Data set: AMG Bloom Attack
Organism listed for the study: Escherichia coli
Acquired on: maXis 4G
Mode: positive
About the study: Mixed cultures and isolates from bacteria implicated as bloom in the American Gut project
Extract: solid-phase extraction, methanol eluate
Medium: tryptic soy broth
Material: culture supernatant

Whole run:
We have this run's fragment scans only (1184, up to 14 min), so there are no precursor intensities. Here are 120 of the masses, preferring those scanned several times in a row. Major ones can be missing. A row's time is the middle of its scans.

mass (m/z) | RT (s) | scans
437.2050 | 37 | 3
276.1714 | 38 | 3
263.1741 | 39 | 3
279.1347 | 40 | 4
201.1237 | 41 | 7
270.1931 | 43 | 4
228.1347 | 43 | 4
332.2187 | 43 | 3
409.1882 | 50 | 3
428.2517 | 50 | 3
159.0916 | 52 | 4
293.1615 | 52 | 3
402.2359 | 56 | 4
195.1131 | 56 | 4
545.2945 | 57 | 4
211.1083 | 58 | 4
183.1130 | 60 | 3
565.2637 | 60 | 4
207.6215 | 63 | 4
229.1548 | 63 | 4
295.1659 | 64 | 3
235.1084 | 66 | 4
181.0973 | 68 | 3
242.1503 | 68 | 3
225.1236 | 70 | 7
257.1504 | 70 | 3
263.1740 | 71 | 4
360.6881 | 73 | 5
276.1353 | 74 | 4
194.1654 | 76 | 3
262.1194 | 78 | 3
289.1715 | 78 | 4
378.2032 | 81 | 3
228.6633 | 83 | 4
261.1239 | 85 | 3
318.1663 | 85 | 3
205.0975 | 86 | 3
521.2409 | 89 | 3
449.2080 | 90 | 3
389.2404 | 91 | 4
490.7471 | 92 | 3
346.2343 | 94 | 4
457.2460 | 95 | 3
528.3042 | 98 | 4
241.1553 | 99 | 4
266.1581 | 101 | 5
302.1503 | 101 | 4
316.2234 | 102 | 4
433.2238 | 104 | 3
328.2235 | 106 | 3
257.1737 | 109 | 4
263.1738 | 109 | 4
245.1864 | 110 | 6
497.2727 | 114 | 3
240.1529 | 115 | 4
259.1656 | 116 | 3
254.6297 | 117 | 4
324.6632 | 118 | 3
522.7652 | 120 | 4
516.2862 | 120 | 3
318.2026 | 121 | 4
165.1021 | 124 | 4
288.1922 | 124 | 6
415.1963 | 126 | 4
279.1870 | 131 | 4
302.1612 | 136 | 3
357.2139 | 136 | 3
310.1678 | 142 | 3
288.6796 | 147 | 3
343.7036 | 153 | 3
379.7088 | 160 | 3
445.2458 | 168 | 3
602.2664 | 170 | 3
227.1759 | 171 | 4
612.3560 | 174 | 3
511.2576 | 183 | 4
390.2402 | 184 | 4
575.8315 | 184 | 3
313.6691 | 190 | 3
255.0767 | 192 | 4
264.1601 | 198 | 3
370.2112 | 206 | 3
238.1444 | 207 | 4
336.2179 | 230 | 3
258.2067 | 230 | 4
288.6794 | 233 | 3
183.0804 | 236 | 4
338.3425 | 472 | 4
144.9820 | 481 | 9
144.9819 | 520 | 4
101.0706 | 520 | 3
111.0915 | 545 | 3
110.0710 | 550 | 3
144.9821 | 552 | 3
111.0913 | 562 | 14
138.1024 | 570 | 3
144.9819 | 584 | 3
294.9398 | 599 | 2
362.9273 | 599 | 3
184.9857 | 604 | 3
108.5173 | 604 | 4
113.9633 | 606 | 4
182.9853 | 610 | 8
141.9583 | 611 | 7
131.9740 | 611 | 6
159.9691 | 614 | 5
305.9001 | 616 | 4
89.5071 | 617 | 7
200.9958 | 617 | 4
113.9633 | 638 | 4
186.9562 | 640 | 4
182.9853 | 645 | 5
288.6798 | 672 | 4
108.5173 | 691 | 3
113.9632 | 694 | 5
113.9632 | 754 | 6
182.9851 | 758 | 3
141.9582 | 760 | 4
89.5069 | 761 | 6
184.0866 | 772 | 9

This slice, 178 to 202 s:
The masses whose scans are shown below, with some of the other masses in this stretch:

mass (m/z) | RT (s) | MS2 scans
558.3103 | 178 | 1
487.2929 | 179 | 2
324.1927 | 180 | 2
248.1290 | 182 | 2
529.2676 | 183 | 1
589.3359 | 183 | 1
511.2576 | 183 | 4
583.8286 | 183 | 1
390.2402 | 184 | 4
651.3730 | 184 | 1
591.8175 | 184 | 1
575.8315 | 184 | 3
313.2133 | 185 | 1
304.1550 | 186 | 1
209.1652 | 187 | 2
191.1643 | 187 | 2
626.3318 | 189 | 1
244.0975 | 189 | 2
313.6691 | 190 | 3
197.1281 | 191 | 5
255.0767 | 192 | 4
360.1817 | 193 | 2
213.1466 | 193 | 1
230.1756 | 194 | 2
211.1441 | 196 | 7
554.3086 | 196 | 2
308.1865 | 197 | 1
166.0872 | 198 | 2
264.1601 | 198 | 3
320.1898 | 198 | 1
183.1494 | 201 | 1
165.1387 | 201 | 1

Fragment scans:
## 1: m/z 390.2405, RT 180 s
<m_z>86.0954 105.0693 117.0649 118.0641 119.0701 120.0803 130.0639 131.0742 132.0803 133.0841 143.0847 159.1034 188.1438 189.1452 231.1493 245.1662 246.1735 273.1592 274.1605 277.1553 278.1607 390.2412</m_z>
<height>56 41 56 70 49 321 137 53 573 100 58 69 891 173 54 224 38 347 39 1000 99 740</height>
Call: Best ion formula, uncertain: C21H32N3O4+. (p = 0.78).
Assigned peaks: m/z 86.0954 C5H12N+ | m/z 105.0693 C8H9+ | m/z 117.0649 C4H9N2O2+ | m/z 118.0641 C8H8N+ | m/z 119.0701 C5H11O3+ | m/z 120.0803 C8H10N+ | m/z 130.0639 C9H8N+ | m/z 132.0803 C9H10N+ | m/z 143.0847 C11H11+ | m/z 188.1438 C13H18N+ | m/z 231.1493 C14H19N2O+ | m/z 245.1662 C15H21N2O+ | m/z 273.1592 C16H21N2O2+ | m/z 390.2412 C21H32N3O4+ (precursor)

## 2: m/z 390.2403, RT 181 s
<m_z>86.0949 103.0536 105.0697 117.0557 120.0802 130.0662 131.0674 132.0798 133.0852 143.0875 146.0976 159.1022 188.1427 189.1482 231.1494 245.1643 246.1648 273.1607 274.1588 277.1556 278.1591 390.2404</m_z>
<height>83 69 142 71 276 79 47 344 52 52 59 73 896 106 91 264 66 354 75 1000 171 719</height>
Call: Best ion formula, uncertain: C21H32N3O4+. (p = 0.78).
Assigned peaks: m/z 86.0949 C5H12N+ | m/z 103.0536 C8H7+ | m/z 105.0697 C8H9+ | m/z 117.0557 C5H9O3+ | m/z 120.0802 C8H10N+ | m/z 130.0662 C9H8N+ | m/z 132.0798 C9H10N+ | m/z 146.0976 C10H12N+ | m/z 159.1022 C8H15O3+ | m/z 188.1427 C13H18N+ | m/z 231.1494 C14H19N2O+ | m/z 245.1643 C15H21N2O+ | m/z 273.1607 C16H21N2O2+ | m/z 274.1588 C20H20N+ | m/z 390.2404 C21H32N3O4+ (precursor)

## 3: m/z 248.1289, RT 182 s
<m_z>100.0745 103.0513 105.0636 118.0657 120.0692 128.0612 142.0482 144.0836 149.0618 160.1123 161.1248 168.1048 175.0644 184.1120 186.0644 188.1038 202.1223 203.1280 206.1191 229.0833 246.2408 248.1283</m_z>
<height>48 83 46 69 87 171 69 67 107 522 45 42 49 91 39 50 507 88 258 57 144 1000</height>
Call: C14H18NO3+; most likely C14H17NO3 as [M+H]+. No structure assigned. (p = 0.85). Class: Carboxylic acids and derivatives.
Assigned peaks: m/z 100.0745 C5H10NO+ | m/z 118.0657 C8H8N+ | m/z 142.0482 C6H8NO3+ | m/z 160.1123 C11H14N+ loss of C3H4O3 | m/z 184.1120 C13H14N+ loss of CH2O2 + H2O | m/z 202.1223 C13H16NO+ loss of CH2O2 | m/z 206.1191 C12H16NO2+ loss of C2H2O | m/z 248.1283 C14H18NO3+ (precursor)

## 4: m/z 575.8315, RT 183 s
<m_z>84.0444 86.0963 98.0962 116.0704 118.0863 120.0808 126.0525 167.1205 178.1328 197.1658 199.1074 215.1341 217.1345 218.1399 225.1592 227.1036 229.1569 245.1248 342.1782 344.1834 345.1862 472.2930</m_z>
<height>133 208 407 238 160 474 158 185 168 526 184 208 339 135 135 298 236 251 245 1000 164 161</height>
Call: By mass alone: 120.0808 C8H10N+, 118.0863 C5H12NO2+, 116.0704 C5H10NO2+, 98.0962 C6H12N+, 86.0963 C5H12N+, 84.0444 C4H6NO+. Often a marker: 120.0808 (phenylalanine immonium), 86.0963 (leucine or isoleucine immonium); isomers are possible. Formula: undetermined. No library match.

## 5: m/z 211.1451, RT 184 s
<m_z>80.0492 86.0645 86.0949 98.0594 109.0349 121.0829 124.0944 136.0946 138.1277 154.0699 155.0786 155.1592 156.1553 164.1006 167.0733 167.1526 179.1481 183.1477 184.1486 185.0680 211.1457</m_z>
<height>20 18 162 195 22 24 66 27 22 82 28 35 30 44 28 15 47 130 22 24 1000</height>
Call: C11H19N2O2+; most likely C11H18N2O2 as [M+H]+. No structure assigned. (p = 0.87). Class: Carboxylic acids and derivatives.
Ranked candidates for C11H18N2O2 [M+H]+: Cyclo(proline-leucine), CC(C)CC1NC(=O)C2CCCN2C1=O (0.43) | CCCCC1NC(=O)C2CCCN2C1=O (0.04) | not listed (0.53)
Assigned peaks: m/z 80.0492 C5H6N+ | m/z 86.0949 C5H12N+ | m/z 98.0594 C5H8NO+ | m/z 138.1277 C9H16N+ loss of C2H3NO2 | m/z 167.1526 C10H19N2+ loss of CO2 | m/z 183.1477 C10H19N2O+ loss of CO | m/z 211.1457 C11H19N2O2+ (precursor)

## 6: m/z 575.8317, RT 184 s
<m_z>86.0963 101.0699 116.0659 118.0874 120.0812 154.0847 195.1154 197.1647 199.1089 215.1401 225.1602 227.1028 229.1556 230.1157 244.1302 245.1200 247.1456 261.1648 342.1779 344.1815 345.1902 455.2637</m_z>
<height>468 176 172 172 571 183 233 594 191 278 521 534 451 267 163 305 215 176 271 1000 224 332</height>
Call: By mass alone: 120.0812 C8H10N+, 118.0874 C5H12NO2+, 101.0699 C4H9N2O+, 86.0963 C5H12N+. Often a marker: 120.0812 (phenylalanine immonium), 86.0963 (leucine or isoleucine immonium); isomers are possible. Formula: undetermined. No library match.

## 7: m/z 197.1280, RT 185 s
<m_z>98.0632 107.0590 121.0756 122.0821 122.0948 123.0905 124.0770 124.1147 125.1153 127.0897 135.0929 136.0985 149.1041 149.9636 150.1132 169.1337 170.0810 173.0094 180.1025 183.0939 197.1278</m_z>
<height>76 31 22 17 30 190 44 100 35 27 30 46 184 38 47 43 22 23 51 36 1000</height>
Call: C10H17N2O2+; most likely C10H16N2O2 as [M+H]+. No structure assigned.

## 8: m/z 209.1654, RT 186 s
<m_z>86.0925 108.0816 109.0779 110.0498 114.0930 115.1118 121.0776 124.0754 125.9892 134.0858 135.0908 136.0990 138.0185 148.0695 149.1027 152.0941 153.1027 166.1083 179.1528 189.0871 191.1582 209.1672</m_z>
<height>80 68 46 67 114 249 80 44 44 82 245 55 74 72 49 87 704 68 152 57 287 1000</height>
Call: Neutral losses: CH2O to 179.1528, C4H8 to 153.1027. By mass alone: 108.0816 C7H10N+. Formula: undetermined. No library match.

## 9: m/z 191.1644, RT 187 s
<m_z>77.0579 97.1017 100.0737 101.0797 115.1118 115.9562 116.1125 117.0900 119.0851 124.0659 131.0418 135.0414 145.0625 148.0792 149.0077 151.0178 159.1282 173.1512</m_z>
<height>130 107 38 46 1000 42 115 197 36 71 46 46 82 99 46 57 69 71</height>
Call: C10H23O3+; most likely C10H22O3 as [M+H]+. No structure assigned. (p = 0.92). Class: Organooxygen compounds. A better scan would help confirm this.
Ranked candidates for C10H22O3 [M+H]+: 1-(1-butoxypropan-2-yloxy)propan-2-ol, CCCCOCC(C)OCC(C)O (0.20) | not listed (0.80)
Assigned peaks: m/z 77.0579 C3H9O2+ | m/z 97.1017 C7H13+ | m/z 115.1118 C7H15O+ loss of C3H8O2 | m/z 117.0900 C6H13O2+ loss of C4H10O

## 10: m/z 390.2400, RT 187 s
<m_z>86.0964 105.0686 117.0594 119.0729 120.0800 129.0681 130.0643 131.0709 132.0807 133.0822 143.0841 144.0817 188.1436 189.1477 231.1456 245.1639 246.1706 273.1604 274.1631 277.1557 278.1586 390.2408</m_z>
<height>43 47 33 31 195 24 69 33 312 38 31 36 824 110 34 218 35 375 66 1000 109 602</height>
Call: Best ion formula, uncertain: C21H32N3O4+. (p = 0.78).
Assigned peaks: m/z 86.0964 C5H12N+ | m/z 105.0686 C8H9+ | m/z 120.0800 C8H10N+ | m/z 130.0643 C9H8N+ | m/z 132.0807 C9H10N+ | m/z 188.1436 C13H18N+ | m/z 245.1639 C15H21N2O+ | m/z 273.1604 C16H21N2O2+ | m/z 390.2408 C21H32N3O4+ (precursor)

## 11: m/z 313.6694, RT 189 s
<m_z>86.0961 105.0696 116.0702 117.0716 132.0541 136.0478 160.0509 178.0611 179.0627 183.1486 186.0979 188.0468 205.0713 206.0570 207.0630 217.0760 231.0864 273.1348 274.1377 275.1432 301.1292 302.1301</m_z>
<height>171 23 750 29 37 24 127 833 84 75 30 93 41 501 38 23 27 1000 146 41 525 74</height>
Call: By mass alone: 86.0961 C5H12N+. Often a marker: 86.0961 (leucine or isoleucine immonium); isomers are possible. Formula: undetermined. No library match.

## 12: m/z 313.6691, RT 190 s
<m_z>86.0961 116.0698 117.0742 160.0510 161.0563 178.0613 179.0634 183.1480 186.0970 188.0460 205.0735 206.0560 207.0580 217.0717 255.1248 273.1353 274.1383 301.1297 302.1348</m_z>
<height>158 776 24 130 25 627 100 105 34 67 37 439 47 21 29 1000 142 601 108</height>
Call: By mass alone: 86.0961 C5H12N+. Often a marker: 86.0961 (leucine or isoleucine immonium); isomers are possible. Formula: undetermined. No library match.

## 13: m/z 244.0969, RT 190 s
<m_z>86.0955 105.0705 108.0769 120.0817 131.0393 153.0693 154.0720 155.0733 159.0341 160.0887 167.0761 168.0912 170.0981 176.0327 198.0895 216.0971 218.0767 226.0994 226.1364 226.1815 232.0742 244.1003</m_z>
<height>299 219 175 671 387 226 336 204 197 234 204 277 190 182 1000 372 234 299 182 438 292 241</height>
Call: Best ion formula, uncertain: C14H14NO3+. Much of the strong signal is not assigned to this ion.

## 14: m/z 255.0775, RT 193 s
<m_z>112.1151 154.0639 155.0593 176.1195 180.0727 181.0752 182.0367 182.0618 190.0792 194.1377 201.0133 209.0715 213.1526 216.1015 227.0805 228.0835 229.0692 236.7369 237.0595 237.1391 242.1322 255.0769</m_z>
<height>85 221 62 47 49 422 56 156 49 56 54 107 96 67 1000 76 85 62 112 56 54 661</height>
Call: C14H11N2O3+; most likely C14H10N2O3 as [M+H]+. No structure assigned. A better scan would help confirm this. (p = 0.83).
Assigned peaks: m/z 154.0639 C11H8N+ | m/z 155.0593 C10H7N2+ | m/z 181.0752 C12H9N2+ loss of C2H2O3 | m/z 209.0715 C13H9N2O+ loss of CH2O2 | m/z 227.0805 C13H11N2O2+ loss of CO | m/z 255.0769 C14H11N2O3+ (precursor)

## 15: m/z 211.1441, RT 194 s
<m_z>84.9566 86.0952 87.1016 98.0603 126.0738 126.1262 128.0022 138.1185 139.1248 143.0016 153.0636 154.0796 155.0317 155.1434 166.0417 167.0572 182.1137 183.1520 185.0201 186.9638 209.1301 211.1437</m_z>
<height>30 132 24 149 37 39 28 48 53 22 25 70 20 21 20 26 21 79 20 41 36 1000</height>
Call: C11H19N2O2+; most likely C11H18N2O2 as [M+H]+. No structure assigned.

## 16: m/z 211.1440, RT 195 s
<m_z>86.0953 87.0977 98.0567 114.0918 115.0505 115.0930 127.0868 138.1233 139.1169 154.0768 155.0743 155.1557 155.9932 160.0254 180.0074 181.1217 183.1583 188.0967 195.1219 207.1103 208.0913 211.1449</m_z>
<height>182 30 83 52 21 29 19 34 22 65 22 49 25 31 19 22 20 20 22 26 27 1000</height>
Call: C11H19N2O2+; most likely C11H18N2O2 as [M+H]+. No structure assigned.

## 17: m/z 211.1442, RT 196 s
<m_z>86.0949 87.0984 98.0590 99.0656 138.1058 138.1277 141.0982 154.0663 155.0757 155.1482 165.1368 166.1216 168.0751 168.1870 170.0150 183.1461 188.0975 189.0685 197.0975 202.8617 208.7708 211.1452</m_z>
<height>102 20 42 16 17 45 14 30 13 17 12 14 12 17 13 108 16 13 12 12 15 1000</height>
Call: Best ion formula, uncertain: C11H19N2O2+.

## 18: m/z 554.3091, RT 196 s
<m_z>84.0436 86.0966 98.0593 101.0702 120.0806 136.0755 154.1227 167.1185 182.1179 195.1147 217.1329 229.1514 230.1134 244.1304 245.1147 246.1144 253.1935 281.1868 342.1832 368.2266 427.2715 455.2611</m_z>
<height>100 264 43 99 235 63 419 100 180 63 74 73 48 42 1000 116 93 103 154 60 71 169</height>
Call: By mass alone: 120.0806 C8H10N+, 101.0702 C4H9N2O+, 86.0966 C5H12N+. Often a marker: 120.0806 (phenylalanine immonium), 86.0966 (leucine or isoleucine immonium); isomers are possible. Formula: undetermined. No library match.

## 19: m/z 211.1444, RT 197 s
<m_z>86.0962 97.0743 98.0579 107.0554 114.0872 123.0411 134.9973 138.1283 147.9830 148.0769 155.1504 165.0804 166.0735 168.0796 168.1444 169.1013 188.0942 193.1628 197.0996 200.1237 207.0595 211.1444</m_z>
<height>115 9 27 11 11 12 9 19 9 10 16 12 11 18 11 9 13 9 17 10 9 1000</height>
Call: C11H19N2O2+; most likely C11H18N2O2 as [M+H]+. No structure assigned. (p = 0.79).
Ranked candidates for C11H18N2O2 [M+H]+: Cyclo(proline-leucine), CC(C)CC1NC(=O)C2CCCN2C1=O (0.09) | CCCCC1NC(=O)C2CCCN2C1=O (0.06) | not listed (0.85)
Assigned peaks: m/z 86.0962 C5H12N+ | m/z 97.0743 C5H9N2+ | m/z 138.1283 C9H16N+ loss of C2H3NO2 | m/z 148.0769 C9H10NO+ | m/z 211.1444 C11H19N2O2+ (precursor)

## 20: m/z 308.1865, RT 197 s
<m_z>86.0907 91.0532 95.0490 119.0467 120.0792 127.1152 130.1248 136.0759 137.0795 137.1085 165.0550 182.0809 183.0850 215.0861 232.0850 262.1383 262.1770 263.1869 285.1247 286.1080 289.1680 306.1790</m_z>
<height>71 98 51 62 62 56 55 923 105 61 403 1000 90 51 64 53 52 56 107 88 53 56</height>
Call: [M+H]+ of C17H25NO4. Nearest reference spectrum Tyr-C8:0, CCCCCCCC(=O)NC(Cc1ccc(O)cc1)C(=O)O; the fit is partial, so an isomer is as likely. Compound class: Organic acids and derivatives > Carboxylic acids and derivatives.
Assigned peaks: m/z 91.0532 C7H7+ | m/z 95.0490 C6H7O+ | m/z 136.0759 C8H10NO+ | m/z 165.0550 C9H9O3+ | m/z 182.0809 C9H12NO3+ | m/z 262.1770 C16H24NO2+ loss of CH2O2

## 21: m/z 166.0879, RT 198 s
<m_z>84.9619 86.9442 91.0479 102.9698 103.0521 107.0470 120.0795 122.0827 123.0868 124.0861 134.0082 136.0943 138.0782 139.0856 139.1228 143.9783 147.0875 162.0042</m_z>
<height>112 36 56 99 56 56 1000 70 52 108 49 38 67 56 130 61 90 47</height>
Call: Ion formula C9H12NO2+; adduct and structure open. (p = 0.94).
Ranked candidates: Cinnamic acid, O=C(O)C=Cc1ccccc1 as [M+NH4]+ (0.21) | Phenylalanine, NC(Cc1ccccc1)C(=O)O as [M+H]+ (0.05) | not listed (0.74)
Assigned peaks: m/z 120.0795 C8H10N+ loss of CH2O2

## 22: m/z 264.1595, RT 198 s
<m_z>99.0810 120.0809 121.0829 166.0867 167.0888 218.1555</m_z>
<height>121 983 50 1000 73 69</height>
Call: Phe-C6:0, C15H21NO3, [M+H]+, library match (level 2). SMILES CCCCCC(=O)NC(Cc1ccccc1)C(=O)O.
Assigned peaks: m/z 99.0810 C6H11O+ from *C(=O)CCCCC | m/z 120.0809 C8H10N+ phenylalanine immonium | m/z 166.0867 C9H12NO2+ from *NC(Cc1ccccc1)C(=O)O | m/z 218.1555 C14H20NO+ loss of CH2O2

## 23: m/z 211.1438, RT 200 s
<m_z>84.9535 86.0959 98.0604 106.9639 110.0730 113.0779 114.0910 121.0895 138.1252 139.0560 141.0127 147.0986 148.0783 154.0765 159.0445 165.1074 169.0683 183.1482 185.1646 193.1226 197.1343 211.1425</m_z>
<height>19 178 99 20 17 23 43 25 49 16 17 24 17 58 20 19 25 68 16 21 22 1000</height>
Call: Tentatively Cyclo(proline-leucine), CC(C)CC1NC(=O)C2CCCN2C1=O or a related isomer (C11H18N2O2, [M+H]+). (p = 0.58). Class: Carboxylic acids and derivatives.
Assigned peaks: m/z 86.0959 C5H12N+ | m/z 98.0604 C5H8NO+ | m/z 114.0910 C6H12NO+ loss of C5H7NO | m/z 183.1482 C10H19N2O+ loss of CO | m/z 211.1425 C11H19N2O2+ (precursor)

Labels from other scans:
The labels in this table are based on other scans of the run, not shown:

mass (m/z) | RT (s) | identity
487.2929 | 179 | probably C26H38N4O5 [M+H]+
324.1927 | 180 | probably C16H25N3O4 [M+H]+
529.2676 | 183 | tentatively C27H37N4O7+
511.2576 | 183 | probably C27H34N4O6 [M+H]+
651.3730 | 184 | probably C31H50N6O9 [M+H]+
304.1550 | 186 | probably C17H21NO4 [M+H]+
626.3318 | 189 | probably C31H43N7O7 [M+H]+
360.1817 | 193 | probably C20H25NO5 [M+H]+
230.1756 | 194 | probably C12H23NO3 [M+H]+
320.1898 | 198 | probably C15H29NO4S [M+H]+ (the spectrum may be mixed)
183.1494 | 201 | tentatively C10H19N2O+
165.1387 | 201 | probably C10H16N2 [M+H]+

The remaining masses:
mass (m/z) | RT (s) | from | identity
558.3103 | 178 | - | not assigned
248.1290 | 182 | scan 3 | probably C14H17NO3 [M+H]+
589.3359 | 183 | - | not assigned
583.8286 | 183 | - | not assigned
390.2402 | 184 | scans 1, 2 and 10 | tentatively C21H32N3O4+
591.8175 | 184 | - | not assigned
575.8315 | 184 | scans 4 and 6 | not assigned
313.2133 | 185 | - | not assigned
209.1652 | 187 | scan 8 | not assigned
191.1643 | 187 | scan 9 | probably C10H22O3 [M+H]+
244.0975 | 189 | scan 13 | tentatively C14H14NO3+ (the spectrum may be mixed)
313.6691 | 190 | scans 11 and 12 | not assigned
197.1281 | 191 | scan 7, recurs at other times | probably C10H16N2O2 [M+H]+ (perhaps background, or a peak's tail)
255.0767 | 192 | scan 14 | probably C14H10N2O3 [M+H]+
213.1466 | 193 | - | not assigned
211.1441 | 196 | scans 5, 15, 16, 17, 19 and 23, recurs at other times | tentatively Cyclo(proline-leucine) or an isomer, C11H18N2O2 [M+H]+ (perhaps background, or a peak's tail)
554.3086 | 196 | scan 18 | not assigned
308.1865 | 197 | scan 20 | tentatively Tyr-C8:0 or an isomer, C17H25NO4 [M+H]+
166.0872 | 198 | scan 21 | C9H12NO2+
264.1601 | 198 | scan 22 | putatively Phe-C6:0, C15H21NO3 [M+H]+